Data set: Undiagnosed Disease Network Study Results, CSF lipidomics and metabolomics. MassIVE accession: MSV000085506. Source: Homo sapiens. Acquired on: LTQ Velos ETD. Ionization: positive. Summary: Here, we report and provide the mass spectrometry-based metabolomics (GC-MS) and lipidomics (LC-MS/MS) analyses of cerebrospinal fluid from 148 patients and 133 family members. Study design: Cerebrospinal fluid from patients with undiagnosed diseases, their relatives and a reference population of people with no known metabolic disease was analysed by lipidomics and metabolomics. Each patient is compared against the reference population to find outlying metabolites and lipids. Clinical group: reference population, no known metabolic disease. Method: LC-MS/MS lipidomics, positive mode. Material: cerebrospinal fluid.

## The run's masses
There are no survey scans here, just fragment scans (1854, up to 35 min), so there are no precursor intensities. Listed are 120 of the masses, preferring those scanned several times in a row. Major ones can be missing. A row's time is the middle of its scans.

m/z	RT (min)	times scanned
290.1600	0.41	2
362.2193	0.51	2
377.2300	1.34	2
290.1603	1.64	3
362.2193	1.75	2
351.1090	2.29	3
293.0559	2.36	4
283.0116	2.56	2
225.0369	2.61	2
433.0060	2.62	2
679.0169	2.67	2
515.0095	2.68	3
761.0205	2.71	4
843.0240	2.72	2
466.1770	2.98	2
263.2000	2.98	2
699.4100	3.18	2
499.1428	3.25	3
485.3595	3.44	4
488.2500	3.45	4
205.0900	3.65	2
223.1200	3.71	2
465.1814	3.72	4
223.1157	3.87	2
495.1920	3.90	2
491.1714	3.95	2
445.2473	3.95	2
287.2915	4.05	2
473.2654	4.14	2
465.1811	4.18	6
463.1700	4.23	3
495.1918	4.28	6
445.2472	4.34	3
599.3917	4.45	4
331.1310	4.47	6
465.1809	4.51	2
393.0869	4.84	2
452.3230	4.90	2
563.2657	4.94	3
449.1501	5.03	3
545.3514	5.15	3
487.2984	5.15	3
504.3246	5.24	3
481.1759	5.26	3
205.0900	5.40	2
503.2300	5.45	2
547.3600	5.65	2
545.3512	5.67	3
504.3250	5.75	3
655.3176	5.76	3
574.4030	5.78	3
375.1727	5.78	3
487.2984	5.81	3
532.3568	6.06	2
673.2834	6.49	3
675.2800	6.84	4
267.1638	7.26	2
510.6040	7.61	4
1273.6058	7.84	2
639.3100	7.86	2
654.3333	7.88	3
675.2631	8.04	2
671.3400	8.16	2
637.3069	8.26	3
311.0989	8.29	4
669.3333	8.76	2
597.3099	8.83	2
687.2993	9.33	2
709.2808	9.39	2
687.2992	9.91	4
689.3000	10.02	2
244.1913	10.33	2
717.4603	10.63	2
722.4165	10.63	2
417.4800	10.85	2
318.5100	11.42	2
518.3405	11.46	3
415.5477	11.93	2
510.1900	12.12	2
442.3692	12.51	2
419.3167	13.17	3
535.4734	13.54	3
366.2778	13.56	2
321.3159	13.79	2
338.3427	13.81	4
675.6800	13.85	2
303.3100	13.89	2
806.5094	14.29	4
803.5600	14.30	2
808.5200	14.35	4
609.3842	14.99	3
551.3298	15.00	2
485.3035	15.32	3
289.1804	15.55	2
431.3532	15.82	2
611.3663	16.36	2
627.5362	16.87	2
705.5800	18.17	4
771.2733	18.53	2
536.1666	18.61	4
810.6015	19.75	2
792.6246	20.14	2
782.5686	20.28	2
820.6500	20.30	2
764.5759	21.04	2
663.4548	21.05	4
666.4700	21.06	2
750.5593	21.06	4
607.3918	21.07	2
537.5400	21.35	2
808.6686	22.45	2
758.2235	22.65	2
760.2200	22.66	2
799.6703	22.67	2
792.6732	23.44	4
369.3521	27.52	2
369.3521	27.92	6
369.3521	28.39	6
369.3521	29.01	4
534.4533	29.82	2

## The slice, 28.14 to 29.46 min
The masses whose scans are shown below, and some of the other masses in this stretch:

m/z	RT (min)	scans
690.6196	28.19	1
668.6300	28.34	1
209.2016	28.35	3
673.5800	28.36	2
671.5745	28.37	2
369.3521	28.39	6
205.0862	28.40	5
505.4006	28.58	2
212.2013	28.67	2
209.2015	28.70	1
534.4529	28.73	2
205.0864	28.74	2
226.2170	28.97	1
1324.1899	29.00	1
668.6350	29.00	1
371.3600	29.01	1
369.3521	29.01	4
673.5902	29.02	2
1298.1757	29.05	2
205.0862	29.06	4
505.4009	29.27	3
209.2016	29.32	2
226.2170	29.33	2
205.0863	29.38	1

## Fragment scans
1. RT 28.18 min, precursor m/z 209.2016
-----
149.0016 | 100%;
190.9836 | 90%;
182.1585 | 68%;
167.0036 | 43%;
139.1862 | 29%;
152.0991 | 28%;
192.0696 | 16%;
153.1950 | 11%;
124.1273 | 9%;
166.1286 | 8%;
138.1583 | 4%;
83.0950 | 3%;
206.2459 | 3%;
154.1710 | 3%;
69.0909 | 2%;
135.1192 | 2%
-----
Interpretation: The ion is C13H25N2+. This scan alone may not settle the call. Some main peaks are unassigned, so the spectrum may be mixed.

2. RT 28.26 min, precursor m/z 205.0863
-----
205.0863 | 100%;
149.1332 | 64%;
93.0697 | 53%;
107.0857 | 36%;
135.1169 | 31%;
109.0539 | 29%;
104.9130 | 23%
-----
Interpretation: Best ion formula, uncertain: C12H13O3+. This scan alone may not settle the call.

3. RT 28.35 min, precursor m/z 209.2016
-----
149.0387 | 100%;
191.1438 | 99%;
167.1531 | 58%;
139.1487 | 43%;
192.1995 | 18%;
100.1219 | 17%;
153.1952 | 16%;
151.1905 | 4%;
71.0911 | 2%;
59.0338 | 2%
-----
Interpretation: The ion is C13H25N2+. This scan alone may not settle the call.

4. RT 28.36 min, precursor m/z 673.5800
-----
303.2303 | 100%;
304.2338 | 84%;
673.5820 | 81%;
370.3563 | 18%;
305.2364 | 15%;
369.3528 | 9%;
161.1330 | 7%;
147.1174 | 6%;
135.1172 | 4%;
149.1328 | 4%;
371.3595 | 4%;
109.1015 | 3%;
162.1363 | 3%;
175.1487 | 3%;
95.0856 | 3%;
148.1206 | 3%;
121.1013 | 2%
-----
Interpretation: Fragments with one fitting formula: 161.1330 C12H17+, 147.1174 C11H15+.

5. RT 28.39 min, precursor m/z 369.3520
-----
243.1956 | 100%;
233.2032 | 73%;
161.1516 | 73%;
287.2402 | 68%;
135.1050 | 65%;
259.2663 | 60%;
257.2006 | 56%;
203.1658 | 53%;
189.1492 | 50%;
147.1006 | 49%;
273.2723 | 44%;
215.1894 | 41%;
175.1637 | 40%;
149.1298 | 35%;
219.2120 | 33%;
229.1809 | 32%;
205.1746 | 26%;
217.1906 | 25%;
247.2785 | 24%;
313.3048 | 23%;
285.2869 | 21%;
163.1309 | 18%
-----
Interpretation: The ion is C27H45+. This scan alone may not settle the call. Some main peaks are unassigned, so the spectrum may be mixed.

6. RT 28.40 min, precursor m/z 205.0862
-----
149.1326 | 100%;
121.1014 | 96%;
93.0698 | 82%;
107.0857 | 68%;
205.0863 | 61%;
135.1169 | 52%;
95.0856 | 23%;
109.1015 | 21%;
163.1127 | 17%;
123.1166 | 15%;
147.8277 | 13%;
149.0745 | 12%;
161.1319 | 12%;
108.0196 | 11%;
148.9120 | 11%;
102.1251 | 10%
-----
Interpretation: The ion is C12H13O3+.

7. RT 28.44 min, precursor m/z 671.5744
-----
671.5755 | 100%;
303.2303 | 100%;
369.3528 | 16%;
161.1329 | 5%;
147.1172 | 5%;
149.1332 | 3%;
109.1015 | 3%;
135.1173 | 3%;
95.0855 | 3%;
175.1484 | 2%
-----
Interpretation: A weak lead: CE 18:2, C45H76O2, [M+Na]+. Estimated probability 0.58.
Fragment ions: 147.1172 = C11H15+ | 161.1329 = C12H17+ | 303.2303 = C18H32NaO2+ | 369.3528 = C27H45+ | 671.5755 = C45H76NaO2+ precursor

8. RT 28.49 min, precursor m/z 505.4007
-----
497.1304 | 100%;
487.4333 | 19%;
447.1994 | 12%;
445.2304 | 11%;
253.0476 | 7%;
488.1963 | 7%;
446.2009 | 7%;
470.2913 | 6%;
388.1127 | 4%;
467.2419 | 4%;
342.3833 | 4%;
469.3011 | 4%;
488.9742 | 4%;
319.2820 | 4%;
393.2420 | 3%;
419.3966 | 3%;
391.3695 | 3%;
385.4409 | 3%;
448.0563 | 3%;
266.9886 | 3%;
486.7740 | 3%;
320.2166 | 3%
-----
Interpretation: Best ion formula, uncertain: C30H53N2O4+. This scan alone may not settle the call. Some main peaks are unassigned, so the spectrum may be mixed.

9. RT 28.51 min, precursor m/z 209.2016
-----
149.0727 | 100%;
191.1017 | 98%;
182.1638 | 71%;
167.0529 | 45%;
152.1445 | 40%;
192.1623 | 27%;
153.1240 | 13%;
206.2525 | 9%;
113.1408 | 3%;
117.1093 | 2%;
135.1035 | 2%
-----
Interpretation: The ion is C13H25N2+. This scan alone may not settle the call.

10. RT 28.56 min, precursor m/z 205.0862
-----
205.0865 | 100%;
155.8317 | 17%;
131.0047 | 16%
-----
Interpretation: Best ion formula, uncertain: C12H13O3+. This scan alone may not settle the call.

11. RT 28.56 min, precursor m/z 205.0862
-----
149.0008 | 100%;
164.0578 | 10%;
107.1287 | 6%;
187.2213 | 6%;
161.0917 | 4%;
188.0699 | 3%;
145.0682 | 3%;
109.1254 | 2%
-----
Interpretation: Best ion formula, uncertain: C12H13O3+. Some main peaks are unassigned, so the spectrum may be mixed.

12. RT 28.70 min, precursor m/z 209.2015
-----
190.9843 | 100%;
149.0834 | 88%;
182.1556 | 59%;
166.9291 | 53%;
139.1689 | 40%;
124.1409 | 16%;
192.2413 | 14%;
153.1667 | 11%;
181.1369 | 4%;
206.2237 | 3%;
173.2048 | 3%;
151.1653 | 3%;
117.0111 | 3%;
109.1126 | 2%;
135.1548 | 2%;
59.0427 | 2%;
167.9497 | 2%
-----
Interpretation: The ion is C13H25N2+. This scan alone may not settle the call. Some main peaks are unassigned, so the spectrum may be mixed.

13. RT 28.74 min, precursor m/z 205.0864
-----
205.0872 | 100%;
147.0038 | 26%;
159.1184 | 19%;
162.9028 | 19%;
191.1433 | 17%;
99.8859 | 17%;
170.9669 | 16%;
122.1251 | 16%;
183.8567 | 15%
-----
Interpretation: Best ion formula, uncertain: C12H13O3+. This scan alone may not settle the call.

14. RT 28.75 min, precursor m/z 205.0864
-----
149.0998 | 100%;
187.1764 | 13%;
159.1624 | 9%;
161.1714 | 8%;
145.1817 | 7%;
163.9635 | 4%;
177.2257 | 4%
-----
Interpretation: The ion is C12H13O3+. This scan alone may not settle the call. Some main peaks are unassigned, so the spectrum may be mixed.

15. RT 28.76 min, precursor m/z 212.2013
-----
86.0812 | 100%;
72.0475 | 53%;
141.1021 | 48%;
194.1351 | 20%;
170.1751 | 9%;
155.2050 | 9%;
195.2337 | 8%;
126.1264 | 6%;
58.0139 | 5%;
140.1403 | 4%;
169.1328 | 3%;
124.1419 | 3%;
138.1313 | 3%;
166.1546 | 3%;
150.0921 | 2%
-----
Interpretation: Best ion formula, uncertain: C13H26NO+. Some main peaks are unassigned, so the spectrum may be mixed.

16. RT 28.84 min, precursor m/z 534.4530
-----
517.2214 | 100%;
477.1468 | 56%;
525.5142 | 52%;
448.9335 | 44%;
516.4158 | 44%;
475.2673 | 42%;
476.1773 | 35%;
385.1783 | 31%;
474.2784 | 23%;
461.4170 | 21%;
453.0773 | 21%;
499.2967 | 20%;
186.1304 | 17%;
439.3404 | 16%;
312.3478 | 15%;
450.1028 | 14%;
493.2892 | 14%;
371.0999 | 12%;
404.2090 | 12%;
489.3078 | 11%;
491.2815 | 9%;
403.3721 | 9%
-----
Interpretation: Best ion formula, uncertain: C33H60NO4+. This scan alone may not settle the call.

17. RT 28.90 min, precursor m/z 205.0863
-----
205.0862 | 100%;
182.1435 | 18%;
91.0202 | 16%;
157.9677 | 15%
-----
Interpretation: Best ion formula, uncertain: C12H13O3+.

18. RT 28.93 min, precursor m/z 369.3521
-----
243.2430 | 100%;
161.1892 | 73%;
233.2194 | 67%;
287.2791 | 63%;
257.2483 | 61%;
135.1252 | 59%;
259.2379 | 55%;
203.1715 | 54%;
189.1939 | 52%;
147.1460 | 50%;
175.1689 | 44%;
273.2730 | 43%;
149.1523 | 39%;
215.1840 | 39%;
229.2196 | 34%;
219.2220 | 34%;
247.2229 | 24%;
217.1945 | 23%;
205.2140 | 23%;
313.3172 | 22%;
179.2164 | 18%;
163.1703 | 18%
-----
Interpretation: Best ion formula, uncertain: C27H45+. This scan alone may not settle the call. Some main peaks are unassigned, so the spectrum may be mixed.

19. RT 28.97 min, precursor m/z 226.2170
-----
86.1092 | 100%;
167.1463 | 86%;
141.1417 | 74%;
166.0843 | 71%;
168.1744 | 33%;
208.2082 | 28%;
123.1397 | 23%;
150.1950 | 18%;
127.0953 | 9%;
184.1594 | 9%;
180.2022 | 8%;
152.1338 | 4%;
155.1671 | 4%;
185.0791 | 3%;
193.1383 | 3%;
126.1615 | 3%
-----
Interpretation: Best ion formula, uncertain: C14H28NO+. This scan alone may not settle the call.

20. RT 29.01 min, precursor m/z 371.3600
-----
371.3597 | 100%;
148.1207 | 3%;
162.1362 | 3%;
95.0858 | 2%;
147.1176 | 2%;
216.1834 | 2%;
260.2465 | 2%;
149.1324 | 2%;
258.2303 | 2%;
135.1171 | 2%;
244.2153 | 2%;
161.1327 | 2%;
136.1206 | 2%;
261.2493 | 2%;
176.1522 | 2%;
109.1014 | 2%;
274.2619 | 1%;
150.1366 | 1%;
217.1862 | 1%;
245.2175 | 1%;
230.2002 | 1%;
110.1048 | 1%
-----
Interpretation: Fragments with one fitting formula: 161.1327 C12H17+, 149.1324 C11H17+, 147.1176 C11H15+, 135.1171 C10H15+, 109.1014 C8H13+, 95.0858 C7H11+.

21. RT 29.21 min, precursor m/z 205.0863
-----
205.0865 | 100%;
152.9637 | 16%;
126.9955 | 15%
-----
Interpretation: Best ion formula, uncertain: C12H13O3+. This scan alone may not settle the call.

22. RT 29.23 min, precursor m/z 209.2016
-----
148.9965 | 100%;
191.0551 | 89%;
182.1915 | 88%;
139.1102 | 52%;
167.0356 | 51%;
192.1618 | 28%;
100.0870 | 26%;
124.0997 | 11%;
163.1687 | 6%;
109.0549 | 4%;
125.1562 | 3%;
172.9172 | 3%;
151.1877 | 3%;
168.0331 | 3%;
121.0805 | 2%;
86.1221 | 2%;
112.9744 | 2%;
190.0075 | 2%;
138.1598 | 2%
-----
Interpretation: The ion is C13H25N2+. This scan alone may not settle the call.

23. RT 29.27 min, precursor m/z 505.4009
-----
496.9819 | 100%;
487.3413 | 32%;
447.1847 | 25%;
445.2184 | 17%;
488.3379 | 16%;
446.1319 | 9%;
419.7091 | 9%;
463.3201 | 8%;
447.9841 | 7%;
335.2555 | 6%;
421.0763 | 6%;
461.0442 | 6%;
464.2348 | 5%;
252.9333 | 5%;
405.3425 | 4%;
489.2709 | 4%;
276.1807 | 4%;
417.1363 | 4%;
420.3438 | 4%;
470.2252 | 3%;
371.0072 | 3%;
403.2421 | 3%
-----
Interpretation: Best ion formula, uncertain: C30H53N2O4+. This scan alone may not settle the call. Some main peaks are unassigned, so the spectrum may be mixed.

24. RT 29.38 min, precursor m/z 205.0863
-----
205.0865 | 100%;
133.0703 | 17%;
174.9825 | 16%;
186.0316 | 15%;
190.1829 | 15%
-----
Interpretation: Best ion formula, uncertain: C12H13O3+.

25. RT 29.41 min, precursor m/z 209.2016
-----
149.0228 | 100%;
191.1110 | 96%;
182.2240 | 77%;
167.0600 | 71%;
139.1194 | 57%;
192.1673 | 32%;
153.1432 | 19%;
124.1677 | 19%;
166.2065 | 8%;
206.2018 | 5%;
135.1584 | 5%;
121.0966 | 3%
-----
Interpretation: Reads as siloxane background ion. This scan alone may not settle the call. Estimated probability 0.87.

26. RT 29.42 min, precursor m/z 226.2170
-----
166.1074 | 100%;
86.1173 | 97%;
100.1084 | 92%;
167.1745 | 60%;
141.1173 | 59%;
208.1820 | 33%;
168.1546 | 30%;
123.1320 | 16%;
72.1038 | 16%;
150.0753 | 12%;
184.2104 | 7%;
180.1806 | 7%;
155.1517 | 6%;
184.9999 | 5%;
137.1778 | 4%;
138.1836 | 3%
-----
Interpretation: Best ion formula, uncertain: C14H28NO+. This scan alone may not settle the call. Some main peaks are unassigned, so the spectrum may be mixed.

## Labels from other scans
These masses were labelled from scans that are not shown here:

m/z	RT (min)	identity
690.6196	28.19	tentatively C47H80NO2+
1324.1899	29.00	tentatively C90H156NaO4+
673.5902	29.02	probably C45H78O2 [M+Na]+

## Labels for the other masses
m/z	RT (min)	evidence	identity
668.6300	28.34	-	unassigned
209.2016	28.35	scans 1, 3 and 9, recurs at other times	probably C13H25N2+ (the spectrum may be mixed) (perhaps background, or a peak's tail)
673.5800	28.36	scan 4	unassigned
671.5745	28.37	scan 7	tentatively CE 18:2, C45H76O2 [M+Na]+
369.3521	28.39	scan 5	probably C27H45+ (the spectrum may be mixed)
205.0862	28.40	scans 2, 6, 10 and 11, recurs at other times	tentatively C12H13O3+ (perhaps background, or a peak's tail)
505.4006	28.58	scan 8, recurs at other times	tentatively C30H53N2O4+ (the spectrum may be mixed) (perhaps background, or a peak's tail)
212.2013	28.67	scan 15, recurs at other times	tentatively C13H26NO+ (the spectrum may be mixed) (perhaps background, or a peak's tail)
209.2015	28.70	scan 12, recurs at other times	probably C13H25N2+ (the spectrum may be mixed) (perhaps background, or a peak's tail)
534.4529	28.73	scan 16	tentatively C33H60NO4+
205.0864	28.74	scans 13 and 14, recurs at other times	tentatively C12H13O3+ (perhaps background, or a peak's tail)
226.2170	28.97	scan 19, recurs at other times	tentatively C14H28NO+ (perhaps background, or a peak's tail)
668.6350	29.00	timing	probably [M+NH4]+ of the molecule that gives 673.5902 (C45H78O2)
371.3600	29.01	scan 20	unassigned
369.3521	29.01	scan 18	tentatively C27H45+ (the spectrum may be mixed)
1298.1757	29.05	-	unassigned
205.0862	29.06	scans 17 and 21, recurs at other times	tentatively C12H13O3+ (perhaps background, or a peak's tail)
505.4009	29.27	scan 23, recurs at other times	tentatively C30H53N2O4+ (the spectrum may be mixed) (perhaps background, or a peak's tail)
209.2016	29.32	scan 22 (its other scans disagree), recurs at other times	probably C13H25N2+ (perhaps background, or a peak's tail)
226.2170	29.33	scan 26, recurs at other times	tentatively C14H28NO+ (the spectrum may be mixed) (perhaps background, or a peak's tail)
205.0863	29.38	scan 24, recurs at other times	tentatively C12H13O3+ (perhaps background, or a peak's tail)

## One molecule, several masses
- At 29.02 min, 2 masses probably come from one molecule, C45H78O2: 673.5902 [M+Na]+ and 668.6350 [M+NH4]+.